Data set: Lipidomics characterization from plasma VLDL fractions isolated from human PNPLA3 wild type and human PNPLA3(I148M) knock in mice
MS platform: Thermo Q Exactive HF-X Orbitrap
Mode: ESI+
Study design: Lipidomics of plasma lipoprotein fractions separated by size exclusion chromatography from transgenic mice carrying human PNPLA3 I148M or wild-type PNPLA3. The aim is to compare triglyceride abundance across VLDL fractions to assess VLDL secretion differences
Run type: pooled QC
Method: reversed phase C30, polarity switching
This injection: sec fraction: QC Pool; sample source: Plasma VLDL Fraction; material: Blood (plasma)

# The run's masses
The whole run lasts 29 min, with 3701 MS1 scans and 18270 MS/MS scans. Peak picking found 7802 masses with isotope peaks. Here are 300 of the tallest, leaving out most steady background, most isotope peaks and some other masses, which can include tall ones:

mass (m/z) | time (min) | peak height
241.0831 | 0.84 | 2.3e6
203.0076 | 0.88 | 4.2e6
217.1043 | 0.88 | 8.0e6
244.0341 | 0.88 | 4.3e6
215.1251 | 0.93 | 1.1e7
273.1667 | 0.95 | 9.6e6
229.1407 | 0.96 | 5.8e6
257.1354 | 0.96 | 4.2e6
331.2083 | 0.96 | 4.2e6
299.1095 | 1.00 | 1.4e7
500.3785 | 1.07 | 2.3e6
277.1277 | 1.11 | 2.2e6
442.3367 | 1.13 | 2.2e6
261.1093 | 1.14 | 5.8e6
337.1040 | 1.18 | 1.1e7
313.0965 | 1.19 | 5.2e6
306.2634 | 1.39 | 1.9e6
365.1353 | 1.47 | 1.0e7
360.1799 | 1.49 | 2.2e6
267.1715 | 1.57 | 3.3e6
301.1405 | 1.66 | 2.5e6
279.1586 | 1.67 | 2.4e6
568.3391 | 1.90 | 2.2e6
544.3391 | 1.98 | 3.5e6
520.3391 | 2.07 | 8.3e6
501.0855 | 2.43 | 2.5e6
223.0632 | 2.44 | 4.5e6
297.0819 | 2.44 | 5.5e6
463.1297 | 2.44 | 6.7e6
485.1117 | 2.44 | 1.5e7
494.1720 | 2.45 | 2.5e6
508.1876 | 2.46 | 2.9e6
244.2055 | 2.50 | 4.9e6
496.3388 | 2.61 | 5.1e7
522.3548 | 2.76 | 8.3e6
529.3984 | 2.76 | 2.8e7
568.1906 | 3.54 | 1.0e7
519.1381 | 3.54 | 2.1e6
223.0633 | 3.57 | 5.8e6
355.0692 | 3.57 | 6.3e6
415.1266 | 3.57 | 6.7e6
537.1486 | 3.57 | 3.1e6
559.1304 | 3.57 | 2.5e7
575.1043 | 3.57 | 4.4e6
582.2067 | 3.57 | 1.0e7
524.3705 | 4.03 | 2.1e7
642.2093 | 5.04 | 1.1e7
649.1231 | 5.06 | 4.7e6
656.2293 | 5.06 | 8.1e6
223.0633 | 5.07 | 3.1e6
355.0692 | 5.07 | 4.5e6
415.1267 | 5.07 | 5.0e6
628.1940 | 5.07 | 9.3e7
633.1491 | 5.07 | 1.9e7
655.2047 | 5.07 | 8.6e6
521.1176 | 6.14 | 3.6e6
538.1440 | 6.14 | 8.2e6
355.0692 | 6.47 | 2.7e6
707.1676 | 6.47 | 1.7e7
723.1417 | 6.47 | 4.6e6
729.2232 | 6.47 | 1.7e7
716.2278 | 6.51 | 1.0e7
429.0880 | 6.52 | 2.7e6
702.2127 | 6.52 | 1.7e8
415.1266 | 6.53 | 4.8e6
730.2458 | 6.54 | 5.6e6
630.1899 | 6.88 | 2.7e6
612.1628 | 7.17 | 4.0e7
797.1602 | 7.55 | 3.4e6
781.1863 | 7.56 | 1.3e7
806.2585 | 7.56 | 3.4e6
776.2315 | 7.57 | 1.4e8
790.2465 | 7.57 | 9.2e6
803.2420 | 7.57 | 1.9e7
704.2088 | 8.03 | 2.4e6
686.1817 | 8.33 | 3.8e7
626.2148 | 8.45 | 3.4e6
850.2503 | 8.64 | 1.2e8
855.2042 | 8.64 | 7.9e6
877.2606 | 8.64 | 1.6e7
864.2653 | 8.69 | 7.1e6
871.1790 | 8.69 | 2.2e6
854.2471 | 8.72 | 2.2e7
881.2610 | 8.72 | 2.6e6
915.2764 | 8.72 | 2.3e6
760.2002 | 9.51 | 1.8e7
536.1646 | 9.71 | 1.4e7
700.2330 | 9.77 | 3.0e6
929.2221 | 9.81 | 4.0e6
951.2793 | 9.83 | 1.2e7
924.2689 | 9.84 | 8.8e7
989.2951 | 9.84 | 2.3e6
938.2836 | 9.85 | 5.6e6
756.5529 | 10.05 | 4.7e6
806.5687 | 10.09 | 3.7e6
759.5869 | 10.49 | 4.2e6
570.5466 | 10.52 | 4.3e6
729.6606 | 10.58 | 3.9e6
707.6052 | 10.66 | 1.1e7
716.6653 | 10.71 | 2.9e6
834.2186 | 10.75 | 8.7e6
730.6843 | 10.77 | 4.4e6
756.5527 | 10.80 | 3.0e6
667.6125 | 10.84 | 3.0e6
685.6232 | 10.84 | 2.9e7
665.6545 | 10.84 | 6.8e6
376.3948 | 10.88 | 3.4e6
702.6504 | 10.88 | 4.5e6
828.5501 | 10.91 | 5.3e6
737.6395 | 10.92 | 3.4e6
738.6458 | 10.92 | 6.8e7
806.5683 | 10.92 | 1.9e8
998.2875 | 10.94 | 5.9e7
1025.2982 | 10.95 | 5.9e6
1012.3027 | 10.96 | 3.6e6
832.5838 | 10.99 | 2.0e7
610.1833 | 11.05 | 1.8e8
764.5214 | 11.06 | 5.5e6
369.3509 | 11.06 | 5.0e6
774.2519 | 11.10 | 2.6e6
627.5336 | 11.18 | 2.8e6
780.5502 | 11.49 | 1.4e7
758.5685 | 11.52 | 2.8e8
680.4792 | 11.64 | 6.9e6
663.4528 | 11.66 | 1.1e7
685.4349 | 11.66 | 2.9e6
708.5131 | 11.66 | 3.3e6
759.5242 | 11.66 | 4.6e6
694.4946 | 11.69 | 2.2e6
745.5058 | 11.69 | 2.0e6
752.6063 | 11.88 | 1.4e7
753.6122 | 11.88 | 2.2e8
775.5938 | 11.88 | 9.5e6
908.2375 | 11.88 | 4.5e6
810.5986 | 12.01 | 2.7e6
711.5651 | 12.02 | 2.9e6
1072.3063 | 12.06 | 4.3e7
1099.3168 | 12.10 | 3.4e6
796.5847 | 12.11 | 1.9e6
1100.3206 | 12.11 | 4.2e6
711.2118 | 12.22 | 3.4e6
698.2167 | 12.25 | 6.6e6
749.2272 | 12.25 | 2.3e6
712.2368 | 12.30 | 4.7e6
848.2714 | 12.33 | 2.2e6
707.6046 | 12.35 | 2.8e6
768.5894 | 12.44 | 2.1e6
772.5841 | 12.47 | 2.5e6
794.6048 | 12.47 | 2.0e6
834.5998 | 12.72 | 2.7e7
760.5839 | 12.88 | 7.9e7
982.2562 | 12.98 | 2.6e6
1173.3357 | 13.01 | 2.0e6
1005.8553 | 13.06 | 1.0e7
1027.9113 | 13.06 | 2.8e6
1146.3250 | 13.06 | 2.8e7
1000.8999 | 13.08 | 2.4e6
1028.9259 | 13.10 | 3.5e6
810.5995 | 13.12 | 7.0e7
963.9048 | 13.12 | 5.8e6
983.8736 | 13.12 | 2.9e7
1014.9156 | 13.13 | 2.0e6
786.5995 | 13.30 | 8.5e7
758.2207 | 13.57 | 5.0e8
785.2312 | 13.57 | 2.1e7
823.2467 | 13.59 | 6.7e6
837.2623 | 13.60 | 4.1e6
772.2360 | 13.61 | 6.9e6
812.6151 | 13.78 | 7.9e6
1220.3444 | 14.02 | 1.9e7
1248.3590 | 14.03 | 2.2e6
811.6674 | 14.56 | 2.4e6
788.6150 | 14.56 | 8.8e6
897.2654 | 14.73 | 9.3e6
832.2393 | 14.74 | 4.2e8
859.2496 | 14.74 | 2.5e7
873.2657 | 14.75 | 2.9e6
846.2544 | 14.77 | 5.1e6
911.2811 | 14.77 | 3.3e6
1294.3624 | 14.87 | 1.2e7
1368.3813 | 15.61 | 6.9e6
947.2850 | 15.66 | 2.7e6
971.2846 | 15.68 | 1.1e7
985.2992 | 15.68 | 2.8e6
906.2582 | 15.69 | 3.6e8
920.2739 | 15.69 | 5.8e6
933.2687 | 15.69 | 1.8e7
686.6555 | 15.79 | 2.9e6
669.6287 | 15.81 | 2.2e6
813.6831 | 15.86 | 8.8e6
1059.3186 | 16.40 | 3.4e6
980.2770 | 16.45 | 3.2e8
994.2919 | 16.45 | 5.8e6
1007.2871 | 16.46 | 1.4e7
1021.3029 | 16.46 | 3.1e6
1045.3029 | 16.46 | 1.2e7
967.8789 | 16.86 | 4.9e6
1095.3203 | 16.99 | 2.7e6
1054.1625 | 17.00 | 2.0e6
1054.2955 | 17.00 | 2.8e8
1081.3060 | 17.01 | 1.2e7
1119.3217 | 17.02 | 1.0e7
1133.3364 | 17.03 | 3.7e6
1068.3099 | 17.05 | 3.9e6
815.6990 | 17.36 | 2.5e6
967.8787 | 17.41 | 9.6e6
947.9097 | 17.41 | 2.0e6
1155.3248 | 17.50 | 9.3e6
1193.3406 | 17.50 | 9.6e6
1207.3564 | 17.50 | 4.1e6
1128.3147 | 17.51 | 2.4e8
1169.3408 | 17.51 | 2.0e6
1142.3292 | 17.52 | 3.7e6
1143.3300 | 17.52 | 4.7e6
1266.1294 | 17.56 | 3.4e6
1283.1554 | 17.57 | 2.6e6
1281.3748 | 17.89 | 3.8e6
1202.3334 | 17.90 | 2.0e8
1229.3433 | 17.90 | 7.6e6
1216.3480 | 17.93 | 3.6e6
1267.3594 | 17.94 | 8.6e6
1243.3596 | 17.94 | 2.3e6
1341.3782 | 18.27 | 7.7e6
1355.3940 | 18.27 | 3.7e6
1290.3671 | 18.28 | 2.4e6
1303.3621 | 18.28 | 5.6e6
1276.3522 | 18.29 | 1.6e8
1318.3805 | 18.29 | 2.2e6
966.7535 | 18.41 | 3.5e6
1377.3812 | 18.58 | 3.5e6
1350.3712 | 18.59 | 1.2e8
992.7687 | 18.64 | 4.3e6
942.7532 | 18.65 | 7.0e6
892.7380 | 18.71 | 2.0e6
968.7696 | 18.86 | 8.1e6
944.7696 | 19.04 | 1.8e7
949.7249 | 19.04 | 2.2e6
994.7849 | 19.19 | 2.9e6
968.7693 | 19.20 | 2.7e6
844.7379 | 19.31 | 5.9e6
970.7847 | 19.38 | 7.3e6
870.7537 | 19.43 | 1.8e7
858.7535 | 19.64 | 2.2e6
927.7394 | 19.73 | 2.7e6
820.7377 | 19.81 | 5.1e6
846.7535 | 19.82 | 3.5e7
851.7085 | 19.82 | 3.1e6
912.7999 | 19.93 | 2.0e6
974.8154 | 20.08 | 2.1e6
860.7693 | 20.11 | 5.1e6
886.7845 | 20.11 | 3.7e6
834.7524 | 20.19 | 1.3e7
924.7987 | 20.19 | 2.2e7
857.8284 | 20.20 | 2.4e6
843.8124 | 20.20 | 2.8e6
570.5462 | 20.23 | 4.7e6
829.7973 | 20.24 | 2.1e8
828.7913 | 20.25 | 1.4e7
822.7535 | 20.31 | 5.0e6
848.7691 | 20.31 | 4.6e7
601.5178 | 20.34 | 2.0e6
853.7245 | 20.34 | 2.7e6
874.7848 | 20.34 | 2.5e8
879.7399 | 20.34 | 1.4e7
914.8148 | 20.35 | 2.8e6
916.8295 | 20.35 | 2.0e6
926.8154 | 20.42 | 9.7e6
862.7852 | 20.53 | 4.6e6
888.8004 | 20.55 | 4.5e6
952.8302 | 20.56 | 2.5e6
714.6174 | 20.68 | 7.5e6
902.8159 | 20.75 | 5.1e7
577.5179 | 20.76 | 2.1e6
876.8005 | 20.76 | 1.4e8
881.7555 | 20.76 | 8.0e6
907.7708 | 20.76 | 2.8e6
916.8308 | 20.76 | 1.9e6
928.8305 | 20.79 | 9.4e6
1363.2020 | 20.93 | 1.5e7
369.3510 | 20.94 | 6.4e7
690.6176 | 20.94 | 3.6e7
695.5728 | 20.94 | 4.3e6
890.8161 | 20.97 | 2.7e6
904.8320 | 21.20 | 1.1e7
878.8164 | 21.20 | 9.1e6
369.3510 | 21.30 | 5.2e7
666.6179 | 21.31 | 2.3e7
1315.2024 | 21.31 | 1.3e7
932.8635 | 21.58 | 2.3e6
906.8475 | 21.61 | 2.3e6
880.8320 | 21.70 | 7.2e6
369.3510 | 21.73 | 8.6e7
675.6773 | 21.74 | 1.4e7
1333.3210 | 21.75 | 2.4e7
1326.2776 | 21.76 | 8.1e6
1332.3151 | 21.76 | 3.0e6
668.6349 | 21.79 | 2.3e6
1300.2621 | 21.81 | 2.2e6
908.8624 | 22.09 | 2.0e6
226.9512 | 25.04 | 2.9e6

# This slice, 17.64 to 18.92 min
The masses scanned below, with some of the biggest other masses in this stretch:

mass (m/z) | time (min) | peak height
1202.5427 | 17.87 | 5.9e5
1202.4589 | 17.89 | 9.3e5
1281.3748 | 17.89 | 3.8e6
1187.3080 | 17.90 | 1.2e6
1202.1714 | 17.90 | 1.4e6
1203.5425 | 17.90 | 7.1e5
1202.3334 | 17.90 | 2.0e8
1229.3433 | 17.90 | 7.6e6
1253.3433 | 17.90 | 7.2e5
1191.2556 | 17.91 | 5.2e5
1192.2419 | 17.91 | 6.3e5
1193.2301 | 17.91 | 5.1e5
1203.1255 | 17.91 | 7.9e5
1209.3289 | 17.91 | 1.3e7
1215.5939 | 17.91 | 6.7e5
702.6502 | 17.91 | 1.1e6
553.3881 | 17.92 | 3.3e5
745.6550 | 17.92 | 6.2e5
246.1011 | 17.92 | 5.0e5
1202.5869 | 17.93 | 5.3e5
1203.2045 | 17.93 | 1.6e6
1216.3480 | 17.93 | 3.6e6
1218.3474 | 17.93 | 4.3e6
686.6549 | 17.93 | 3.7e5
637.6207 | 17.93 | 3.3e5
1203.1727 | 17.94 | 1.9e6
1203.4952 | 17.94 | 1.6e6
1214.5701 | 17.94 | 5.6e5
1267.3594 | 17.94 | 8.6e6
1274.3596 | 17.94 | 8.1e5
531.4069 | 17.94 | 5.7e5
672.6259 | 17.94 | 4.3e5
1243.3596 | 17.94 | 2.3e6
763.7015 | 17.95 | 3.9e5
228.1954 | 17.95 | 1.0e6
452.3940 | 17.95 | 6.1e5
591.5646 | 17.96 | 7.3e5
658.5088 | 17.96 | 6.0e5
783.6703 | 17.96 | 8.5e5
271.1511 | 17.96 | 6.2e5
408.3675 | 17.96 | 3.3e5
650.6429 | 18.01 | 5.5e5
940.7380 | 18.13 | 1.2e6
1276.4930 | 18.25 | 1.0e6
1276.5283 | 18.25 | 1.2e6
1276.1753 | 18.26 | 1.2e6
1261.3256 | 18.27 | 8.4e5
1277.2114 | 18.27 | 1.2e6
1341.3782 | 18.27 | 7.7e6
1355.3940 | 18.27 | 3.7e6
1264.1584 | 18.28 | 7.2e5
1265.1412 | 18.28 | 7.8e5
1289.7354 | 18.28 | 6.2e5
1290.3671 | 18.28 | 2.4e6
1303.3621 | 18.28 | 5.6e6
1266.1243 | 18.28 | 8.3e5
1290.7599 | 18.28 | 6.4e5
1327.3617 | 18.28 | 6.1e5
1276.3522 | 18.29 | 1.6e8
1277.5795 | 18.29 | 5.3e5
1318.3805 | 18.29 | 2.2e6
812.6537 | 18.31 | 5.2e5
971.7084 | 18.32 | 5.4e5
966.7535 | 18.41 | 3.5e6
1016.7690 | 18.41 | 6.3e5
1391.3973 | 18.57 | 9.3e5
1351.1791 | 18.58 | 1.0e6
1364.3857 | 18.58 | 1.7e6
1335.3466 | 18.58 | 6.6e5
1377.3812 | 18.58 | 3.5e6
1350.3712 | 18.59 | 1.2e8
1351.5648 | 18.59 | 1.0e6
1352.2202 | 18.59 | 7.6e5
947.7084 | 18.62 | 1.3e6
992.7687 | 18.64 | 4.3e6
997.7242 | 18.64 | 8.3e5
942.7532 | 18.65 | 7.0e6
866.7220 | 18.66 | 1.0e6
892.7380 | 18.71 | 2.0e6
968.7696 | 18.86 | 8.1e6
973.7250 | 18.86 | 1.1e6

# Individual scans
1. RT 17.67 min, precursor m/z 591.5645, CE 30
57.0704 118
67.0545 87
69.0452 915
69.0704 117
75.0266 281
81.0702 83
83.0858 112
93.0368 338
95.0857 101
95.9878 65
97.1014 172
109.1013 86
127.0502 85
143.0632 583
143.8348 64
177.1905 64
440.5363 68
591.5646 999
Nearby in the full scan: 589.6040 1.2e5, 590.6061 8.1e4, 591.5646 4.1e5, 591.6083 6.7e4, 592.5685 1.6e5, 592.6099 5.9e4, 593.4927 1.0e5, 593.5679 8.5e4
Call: Fragments with one fitting formula: 127.0502 C5H7N2O2+, 109.1013 C8H13+, 97.1014 C7H13+, 95.0857 C7H11+, 83.0858 C6H11+, 81.0702 C6H9+, 69.0704 C5H9+, 69.0452 C3H5N2+, 67.0545 C5H7+, 57.0704 C4H9+.

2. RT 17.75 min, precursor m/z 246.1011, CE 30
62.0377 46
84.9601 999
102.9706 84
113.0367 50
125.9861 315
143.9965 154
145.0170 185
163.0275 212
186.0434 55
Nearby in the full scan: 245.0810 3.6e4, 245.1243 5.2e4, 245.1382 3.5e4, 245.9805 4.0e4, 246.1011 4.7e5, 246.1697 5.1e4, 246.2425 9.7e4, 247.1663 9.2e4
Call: Probably not a sample metabolite as such: calcium adduct ion, CaC9H20NO4+.

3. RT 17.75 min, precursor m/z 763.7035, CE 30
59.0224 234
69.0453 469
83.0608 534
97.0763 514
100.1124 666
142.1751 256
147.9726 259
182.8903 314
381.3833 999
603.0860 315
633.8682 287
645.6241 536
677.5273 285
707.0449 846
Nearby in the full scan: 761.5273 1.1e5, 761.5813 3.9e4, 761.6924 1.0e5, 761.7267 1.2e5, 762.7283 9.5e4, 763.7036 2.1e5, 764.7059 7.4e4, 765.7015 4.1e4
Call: Fragments with one fitting formula: 100.1124 C6H14N+, 97.0763 C5H9N2+, 83.0608 C4H7N2+, 69.0453 C3H5N2+.

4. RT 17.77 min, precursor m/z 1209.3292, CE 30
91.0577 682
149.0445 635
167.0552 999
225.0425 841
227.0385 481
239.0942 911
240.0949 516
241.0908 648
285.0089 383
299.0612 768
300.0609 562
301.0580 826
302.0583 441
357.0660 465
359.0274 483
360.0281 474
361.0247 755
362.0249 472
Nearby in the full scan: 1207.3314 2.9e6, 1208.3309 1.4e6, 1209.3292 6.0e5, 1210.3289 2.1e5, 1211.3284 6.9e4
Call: Fragments with one fitting formula: 149.0445 C5H9O5+.

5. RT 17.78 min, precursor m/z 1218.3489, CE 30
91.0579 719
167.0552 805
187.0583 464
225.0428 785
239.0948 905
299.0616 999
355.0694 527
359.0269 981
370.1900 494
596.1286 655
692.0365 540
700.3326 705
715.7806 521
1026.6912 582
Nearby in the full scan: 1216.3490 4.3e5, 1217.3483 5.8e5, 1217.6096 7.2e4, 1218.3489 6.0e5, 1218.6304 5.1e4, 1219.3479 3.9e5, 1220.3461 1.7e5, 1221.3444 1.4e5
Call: Likely siloxane background ion. This scan alone may not settle the call.

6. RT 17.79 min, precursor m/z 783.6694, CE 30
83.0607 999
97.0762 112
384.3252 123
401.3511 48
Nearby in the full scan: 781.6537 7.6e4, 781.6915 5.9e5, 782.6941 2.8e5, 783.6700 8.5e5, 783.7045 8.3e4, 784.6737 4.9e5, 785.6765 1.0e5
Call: Fragments with one fitting formula: 97.0762 C5H9N2+, 83.0607 C4H7N2+.

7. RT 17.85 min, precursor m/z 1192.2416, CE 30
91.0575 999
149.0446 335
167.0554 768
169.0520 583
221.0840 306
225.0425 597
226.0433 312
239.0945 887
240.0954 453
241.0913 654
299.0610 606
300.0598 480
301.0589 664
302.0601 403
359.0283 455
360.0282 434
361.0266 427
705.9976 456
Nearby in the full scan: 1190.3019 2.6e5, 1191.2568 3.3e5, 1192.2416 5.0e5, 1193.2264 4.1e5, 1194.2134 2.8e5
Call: Fragments with one fitting formula: 149.0446 C5H9O5+.

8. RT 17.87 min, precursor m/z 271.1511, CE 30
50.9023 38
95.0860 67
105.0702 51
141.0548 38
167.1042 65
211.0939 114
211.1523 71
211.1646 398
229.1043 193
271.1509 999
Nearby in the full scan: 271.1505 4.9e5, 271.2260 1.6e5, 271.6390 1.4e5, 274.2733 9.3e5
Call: Neutral losses: C3H6 to 229.1043. Fragments with one fitting formula: 105.0702 C8H9+, 95.0860 C7H11+.

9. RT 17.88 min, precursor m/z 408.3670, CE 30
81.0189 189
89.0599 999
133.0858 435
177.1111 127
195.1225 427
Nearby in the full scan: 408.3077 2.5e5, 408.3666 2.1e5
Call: [M+NH4]+ of C22H46O5; a weak lead is 2-[2-[2-(2-tetradecoxyethoxy)ethoxy]ethoxy]ethanol, CCCCCCCCCCCCCCOCCOCCOCCOCCO or something close to it. Likely class: Organooxygen compounds. The spectrum may be mixed.
Peaks: 195.1225 C8H19O5+
Possible structures for C22H46O5 [M+NH4]+ (probability): 2-[2-[2-(2-tetradecoxyethoxy)ethoxy]ethoxy]ethanol, CCCCCCCCCCCCCCOCCOCCOCCOCCO, p=38%; not listed, p=62%

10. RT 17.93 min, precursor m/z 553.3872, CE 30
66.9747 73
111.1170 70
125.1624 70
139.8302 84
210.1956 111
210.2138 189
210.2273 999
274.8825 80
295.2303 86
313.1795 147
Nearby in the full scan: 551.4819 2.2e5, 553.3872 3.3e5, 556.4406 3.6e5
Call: Ion formula probably C30H58NaO5S+. This ion alone may not settle the call. Some main peaks are unassigned, so the spectrum may be mixed.

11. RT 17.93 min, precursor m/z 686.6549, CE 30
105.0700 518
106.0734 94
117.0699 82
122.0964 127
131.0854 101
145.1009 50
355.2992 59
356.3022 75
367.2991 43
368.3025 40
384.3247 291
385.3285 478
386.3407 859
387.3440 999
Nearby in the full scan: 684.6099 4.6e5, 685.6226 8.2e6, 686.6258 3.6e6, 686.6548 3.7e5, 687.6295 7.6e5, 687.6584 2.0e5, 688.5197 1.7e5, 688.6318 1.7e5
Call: Fragments with one fitting formula: 131.0854 C10H11+, 122.0964 C8H12N+, 117.0699 C9H9+, 105.0700 C8H9+. The spectrum may be mixed.

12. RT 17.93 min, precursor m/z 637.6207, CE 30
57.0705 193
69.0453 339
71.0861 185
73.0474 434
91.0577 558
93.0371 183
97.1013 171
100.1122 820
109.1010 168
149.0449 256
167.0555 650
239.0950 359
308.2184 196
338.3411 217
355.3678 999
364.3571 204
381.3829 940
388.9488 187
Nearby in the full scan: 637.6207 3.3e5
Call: Fragments with one fitting formula: 149.0449 C5H9O5+, 109.1010 C8H13+, 100.1122 C6H14N+, 97.1013 C7H13+, 71.0861 C5H11+, 69.0453 C3H5N2+.

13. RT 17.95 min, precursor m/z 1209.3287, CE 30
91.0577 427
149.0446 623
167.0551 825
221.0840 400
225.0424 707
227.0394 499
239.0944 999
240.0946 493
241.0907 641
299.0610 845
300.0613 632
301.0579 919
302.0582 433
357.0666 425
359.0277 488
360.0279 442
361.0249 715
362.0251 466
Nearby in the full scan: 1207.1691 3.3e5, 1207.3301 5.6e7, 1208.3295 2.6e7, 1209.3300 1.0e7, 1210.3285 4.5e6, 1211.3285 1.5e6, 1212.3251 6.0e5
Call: Fragments with one fitting formula: 149.0446 C5H9O5+.

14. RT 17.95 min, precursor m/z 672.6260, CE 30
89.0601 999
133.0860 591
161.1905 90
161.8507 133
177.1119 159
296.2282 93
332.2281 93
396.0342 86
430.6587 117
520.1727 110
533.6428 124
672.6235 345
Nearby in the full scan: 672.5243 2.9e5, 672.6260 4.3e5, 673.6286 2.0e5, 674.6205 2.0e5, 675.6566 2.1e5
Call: A weak lead: Cer 42:1;O2, C42H83NO3, [M+Na]+. This ion alone may not settle the call.

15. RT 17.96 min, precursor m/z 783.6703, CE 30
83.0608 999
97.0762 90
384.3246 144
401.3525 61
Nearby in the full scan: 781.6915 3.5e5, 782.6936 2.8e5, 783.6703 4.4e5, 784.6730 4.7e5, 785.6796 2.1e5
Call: Fragments with one fitting formula: 97.0762 C5H9N2+, 83.0608 C4H7N2+.

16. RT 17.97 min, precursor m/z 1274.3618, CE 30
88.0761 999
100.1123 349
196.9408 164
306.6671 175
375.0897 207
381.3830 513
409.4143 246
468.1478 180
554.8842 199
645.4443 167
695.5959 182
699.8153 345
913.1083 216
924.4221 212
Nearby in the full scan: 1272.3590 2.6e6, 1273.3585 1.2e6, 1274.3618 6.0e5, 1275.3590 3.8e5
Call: Fragments with one fitting formula: 100.1123 C6H14N+, 88.0761 C4H10NO+.

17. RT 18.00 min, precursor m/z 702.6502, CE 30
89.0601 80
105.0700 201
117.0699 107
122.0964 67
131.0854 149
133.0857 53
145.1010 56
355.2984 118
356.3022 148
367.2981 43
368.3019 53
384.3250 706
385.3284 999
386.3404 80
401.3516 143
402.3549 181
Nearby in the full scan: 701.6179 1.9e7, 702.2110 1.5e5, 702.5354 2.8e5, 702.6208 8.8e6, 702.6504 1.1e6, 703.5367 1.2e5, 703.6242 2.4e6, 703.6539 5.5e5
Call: Fragments with one fitting formula: 145.1010 C11H13+, 133.0857 C6H13O3+, 131.0854 C10H11+, 122.0964 C8H12N+, 117.0699 C9H9+, 105.0700 C8H9+, 89.0601 C4H9O2+. The spectrum may be mixed.

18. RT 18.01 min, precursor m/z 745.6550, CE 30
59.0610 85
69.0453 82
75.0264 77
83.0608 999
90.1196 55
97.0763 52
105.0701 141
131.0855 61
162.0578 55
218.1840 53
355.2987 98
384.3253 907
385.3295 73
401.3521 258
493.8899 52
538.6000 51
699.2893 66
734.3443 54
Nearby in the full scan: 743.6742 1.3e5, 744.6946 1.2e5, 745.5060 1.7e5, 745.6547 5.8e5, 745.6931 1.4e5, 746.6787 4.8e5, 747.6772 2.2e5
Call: Fragments with one fitting formula: 131.0855 C10H11+, 105.0701 C8H9+, 97.0763 C5H9N2+, 83.0608 C4H7N2+, 69.0453 C3H5N2+.

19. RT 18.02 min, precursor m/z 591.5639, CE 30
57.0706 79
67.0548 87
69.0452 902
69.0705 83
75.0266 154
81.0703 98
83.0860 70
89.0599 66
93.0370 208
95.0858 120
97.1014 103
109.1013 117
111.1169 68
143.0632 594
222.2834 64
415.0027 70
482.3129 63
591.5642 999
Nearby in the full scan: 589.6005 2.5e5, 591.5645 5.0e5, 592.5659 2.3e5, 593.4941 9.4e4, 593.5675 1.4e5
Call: Fragments with one fitting formula: 111.1169 C8H15+, 109.1013 C8H13+, 97.1014 C7H13+, 95.0858 C7H11+, 89.0599 C4H9O2+, 83.0860 C6H11+, 81.0703 C6H9+, 69.0452 C3H5N2+.

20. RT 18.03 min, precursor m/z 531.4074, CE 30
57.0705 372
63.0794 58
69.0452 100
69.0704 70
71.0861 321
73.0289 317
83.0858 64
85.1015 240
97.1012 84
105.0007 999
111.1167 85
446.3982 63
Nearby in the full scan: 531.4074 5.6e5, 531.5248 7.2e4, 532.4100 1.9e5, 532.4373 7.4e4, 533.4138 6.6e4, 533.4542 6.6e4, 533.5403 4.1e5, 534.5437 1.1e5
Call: [M+H]+ of C30H58O5S; probably CCCCCCCCCCCCOC(=O)CCSCCC(=O)OCCCCCCC(O)CCCCC or a near isomer. Likely class: Carboxylic acids and derivatives.
Peaks: 57.0705 C4H9+; 69.0704 C5H9+; 71.0861 C5H11+; 73.0289 C3H5O2+; 83.0858 C6H11+; 85.1015 C6H13+; 97.1012 C7H13+; 105.0007 C3H5O2S+; 111.1167 C8H15+

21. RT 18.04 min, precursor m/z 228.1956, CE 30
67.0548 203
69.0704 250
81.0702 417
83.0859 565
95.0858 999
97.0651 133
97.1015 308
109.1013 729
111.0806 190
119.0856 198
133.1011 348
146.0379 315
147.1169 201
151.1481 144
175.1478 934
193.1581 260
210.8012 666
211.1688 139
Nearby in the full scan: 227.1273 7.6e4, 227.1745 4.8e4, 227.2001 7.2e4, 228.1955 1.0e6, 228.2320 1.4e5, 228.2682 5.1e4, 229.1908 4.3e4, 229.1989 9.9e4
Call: The ion is C13H26NO2+. Likely class: Fatty Acyls.
Peaks: 67.0548 C5H7+; 69.0704 C5H9+; 81.0702 C6H9+; 83.0859 C6H11+; 95.0858 C7H11+; 97.0651 C6H9O+; 97.1015 C7H13+; 109.1013 C8H13+; 111.0806 C7H11O+; 119.0856 C9H11+; 133.1011 C10H13+; 147.1169 C11H15+; 151.1481 C11H19+; 175.1478 C13H19+; 193.1581 C13H21O+; 211.1688 C13H23O2+

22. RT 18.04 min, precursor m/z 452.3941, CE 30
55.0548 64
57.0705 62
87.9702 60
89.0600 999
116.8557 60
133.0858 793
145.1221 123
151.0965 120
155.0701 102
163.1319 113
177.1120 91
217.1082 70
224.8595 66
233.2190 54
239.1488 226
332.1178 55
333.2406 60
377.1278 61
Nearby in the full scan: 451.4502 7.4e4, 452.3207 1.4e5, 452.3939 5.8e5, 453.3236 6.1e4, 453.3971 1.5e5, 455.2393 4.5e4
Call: C24H54NO6+; most likely C24H50O6 as [M+NH4]+. No structure assigned.
Peaks: 55.0548 C4H7+; 57.0705 C4H9+; 145.1221 C8H17O2+; 151.0965 C6H15O4+; 155.0701 C8H11O3+; 239.1488 C10H23O6+
Possible structures for C24H50O6 [M+NH4]+ (probability): CCCCCCCCCCCCCCOCCOCCOCCOCCOCCO, p=15%; CCCCCCCCCCOCCOCCOCCOCCOCCOCCCC, p=9%; not listed, p=76%

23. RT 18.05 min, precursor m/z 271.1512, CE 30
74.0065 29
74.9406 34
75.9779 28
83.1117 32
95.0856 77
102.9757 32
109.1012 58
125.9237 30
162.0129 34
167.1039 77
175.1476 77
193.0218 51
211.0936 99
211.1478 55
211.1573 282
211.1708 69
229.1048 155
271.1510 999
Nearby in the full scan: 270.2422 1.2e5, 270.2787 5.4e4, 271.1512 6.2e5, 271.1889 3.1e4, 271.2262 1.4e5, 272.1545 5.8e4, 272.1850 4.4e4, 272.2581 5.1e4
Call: Neutral losses: C3H6 to 229.1048. Fragments with one fitting formula: 109.1012 C8H13+, 95.0856 C7H11+.

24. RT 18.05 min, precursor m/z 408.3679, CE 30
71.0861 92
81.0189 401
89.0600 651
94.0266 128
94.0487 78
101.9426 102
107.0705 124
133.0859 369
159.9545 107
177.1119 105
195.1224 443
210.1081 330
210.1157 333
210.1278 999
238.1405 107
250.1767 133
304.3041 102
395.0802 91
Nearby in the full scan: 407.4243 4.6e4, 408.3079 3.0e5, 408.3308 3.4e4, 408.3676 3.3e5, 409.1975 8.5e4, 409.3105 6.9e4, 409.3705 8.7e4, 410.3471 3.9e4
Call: The ion is C22H50NO5+. Likely class: Organooxygen compounds. This scan alone may not settle the call. The spectrum may be mixed.
Peaks: 71.0861 C5H11+; 107.0705 C4H11O3+; 195.1224 C8H19O5+

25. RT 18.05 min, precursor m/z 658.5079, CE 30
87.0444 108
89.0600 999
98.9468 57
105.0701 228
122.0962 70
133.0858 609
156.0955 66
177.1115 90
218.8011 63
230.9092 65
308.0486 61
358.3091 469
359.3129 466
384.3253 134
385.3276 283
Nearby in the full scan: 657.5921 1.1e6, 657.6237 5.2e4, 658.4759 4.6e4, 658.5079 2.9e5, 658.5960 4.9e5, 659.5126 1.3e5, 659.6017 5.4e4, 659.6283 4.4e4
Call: Ion formula probably C33H72NO11+. This scan alone may not settle the call. The spectrum may be mixed.
Peaks: 87.0444 C4H7O2+; 89.0600 C4H9O2+; 105.0701 C8H9+; 133.0858 C6H13O3+; 177.1115 C8H17O4+
Possible structures for C33H68O11 [M+NH4]+ (probability): C13-Alcohol-10-ethoxylate, CCCCCCCCCCCCCOCCOCCOCCOCCOCCOCCOCCOCCOCCOCCO, p=24%; not listed, p=76%

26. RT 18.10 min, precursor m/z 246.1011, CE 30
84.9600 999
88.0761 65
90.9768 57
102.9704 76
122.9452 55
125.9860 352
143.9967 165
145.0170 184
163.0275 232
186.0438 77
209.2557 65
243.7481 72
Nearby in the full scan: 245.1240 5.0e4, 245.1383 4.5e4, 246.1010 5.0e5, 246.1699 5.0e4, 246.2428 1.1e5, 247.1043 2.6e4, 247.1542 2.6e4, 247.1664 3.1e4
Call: Probably not a sample metabolite as such: calcium adduct ion, CaC9H20NO4+.

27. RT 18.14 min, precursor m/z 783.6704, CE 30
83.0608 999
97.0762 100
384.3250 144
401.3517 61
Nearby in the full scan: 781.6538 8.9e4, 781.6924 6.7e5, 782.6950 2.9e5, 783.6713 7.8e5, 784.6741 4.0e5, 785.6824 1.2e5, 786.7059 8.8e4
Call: Fragments with one fitting formula: 97.0762 C5H9N2+, 83.0608 C4H7N2+.

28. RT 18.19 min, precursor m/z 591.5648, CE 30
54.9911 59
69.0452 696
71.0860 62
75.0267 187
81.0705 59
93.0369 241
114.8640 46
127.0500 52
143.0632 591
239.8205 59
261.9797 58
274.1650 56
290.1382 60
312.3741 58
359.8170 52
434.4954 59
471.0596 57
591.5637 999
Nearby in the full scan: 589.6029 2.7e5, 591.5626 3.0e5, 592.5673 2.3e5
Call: Fragments with one fitting formula: 127.0500 C5H7N2O2+, 81.0705 C6H9+, 71.0860 C5H11+, 69.0452 C3H5N2+.

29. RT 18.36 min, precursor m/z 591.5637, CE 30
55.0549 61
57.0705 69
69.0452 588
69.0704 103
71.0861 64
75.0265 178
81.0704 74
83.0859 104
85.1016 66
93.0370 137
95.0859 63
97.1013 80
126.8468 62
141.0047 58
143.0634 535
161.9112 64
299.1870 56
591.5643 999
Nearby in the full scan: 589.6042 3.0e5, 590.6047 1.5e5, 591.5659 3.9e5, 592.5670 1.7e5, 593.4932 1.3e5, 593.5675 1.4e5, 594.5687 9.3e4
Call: Fragments with one fitting formula: 97.1013 C7H13+, 95.0859 C7H11+, 85.1016 C6H13+, 83.0859 C6H11+, 81.0704 C6H9+, 71.0861 C5H11+, 69.0704 C5H9+, 69.0452 C3H5N2+.

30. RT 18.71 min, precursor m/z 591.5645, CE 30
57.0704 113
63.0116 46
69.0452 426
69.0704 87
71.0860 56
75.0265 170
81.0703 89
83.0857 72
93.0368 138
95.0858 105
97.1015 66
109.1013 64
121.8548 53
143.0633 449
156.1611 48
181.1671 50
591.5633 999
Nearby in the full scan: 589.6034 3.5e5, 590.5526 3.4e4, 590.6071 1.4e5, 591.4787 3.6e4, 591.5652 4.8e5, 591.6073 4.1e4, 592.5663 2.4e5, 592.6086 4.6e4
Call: Fragments with one fitting formula: 109.1013 C8H13+, 97.1015 C7H13+, 95.0858 C7H11+, 83.0857 C6H11+, 81.0703 C6H9+, 71.0860 C5H11+, 69.0704 C5H9+, 69.0452 C3H5N2+, 57.0704 C4H9+.

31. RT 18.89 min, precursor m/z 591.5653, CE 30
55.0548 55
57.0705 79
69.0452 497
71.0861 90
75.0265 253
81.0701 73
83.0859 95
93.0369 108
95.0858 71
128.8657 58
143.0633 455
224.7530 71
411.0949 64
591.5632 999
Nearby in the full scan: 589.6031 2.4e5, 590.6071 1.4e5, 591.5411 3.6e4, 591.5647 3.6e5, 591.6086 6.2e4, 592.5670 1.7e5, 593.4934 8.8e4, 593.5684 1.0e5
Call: Fragments with one fitting formula: 95.0858 C7H11+, 83.0859 C6H11+, 81.0701 C6H9+, 69.0452 C3H5N2+.

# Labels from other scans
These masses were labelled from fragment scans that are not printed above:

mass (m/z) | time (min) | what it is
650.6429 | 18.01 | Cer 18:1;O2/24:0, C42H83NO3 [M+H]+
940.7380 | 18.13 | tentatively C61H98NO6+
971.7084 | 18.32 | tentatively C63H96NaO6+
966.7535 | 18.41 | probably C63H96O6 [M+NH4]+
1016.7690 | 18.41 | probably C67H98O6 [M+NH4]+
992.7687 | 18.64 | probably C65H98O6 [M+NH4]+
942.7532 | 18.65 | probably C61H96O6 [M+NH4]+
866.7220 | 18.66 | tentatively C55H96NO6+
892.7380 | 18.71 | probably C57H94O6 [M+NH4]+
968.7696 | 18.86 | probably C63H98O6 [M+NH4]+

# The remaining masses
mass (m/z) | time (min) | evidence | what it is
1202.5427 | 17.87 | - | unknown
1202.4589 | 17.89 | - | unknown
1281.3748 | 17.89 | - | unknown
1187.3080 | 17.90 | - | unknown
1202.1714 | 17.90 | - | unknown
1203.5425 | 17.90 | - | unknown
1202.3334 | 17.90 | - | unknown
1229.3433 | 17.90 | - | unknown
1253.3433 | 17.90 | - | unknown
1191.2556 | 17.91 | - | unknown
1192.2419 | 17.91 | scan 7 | unknown
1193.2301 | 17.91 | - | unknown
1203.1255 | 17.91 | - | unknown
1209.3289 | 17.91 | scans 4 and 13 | unknown
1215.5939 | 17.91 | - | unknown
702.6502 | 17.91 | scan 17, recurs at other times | unknown (perhaps background, or a peak's tail)
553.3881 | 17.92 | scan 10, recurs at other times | tentatively C30H58NaO5S+ (the spectrum may be mixed) (perhaps background, or a peak's tail)
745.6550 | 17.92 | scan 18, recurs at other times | unknown (perhaps background, or a peak's tail)
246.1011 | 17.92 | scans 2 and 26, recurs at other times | probably a calcium adduct ion (perhaps background, or a peak's tail)
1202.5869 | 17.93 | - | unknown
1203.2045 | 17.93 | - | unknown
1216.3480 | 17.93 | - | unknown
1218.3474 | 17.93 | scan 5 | probably a siloxane background ion
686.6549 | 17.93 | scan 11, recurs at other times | unknown (perhaps background, or a peak's tail)
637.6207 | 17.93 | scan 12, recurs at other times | unknown (perhaps background, or a peak's tail)
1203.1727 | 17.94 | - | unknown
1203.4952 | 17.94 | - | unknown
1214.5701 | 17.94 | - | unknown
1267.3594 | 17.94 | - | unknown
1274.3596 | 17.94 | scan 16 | unknown
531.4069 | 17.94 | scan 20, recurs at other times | likely CCCCCCCCCCCCOC(=O)CCSCCC(=O)OCCCCCCC(O)CCCCC or an isomer, C30H58O5S [M+H]+, usually a lab contaminant (perhaps background, or a peak's tail)
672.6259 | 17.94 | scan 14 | tentatively Cer 42:1;O2, C42H83NO3 [M+Na]+
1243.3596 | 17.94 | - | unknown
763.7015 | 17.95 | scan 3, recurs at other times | unknown (perhaps background, or a peak's tail)
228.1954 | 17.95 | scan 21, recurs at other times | C13H26NO2+ (perhaps background, or a peak's tail)
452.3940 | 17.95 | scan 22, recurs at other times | probably C24H50O6 [M+NH4]+ (perhaps background, or a peak's tail)
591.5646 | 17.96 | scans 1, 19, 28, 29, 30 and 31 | unknown
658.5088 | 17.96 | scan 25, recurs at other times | tentatively C33H72NO11+ (the spectrum may be mixed) (perhaps background, or a peak's tail)
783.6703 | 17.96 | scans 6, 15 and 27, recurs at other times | unknown (perhaps background, or a peak's tail)
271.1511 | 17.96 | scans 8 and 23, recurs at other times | unknown (perhaps background, or a peak's tail)
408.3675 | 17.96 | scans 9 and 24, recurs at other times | tentatively 2-[2-[2-(2-tetradecoxyethoxy)ethoxy]ethoxy]ethanol or an isomer, C22H46O5 [M+NH4]+ (the spectrum may be mixed), usually a lab contaminant (perhaps background, or a peak's tail)
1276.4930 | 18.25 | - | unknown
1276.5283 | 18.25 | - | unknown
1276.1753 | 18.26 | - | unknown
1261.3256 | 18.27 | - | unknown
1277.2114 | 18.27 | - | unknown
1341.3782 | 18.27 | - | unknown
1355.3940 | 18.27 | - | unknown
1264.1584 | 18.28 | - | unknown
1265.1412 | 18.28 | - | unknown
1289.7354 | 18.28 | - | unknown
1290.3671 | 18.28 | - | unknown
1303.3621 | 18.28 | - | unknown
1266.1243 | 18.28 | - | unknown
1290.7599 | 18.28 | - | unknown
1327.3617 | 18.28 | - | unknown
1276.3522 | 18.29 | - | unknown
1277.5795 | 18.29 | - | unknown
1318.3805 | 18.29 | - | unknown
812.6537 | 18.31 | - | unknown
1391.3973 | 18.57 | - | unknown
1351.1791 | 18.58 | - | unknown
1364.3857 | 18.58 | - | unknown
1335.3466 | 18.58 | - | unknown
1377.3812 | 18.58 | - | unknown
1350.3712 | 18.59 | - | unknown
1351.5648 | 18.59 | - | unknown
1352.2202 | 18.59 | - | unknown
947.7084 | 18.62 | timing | probably [M+Na]+ of the molecule that gives 942.7532 (C61H96O6)
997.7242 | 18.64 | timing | probably [M+Na]+ of the molecule that gives 992.7687 (C65H98O6)
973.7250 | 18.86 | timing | probably [M+Na]+ of the molecule that gives 968.7696 (C63H98O6)

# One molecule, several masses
- At 18.64 min, 2 masses probably come from one molecule, C65H98O6: 992.7687 [M+NH4]+ and 997.7242 [M+Na]+.
- At 18.65 min, 2 masses probably come from one molecule, C61H96O6: 942.7532 [M+NH4]+ and 947.7084 [M+Na]+.
- At 18.86 min, 2 masses probably come from one molecule, C63H98O6: 968.7696 [M+NH4]+ and 973.7250 [M+Na]+.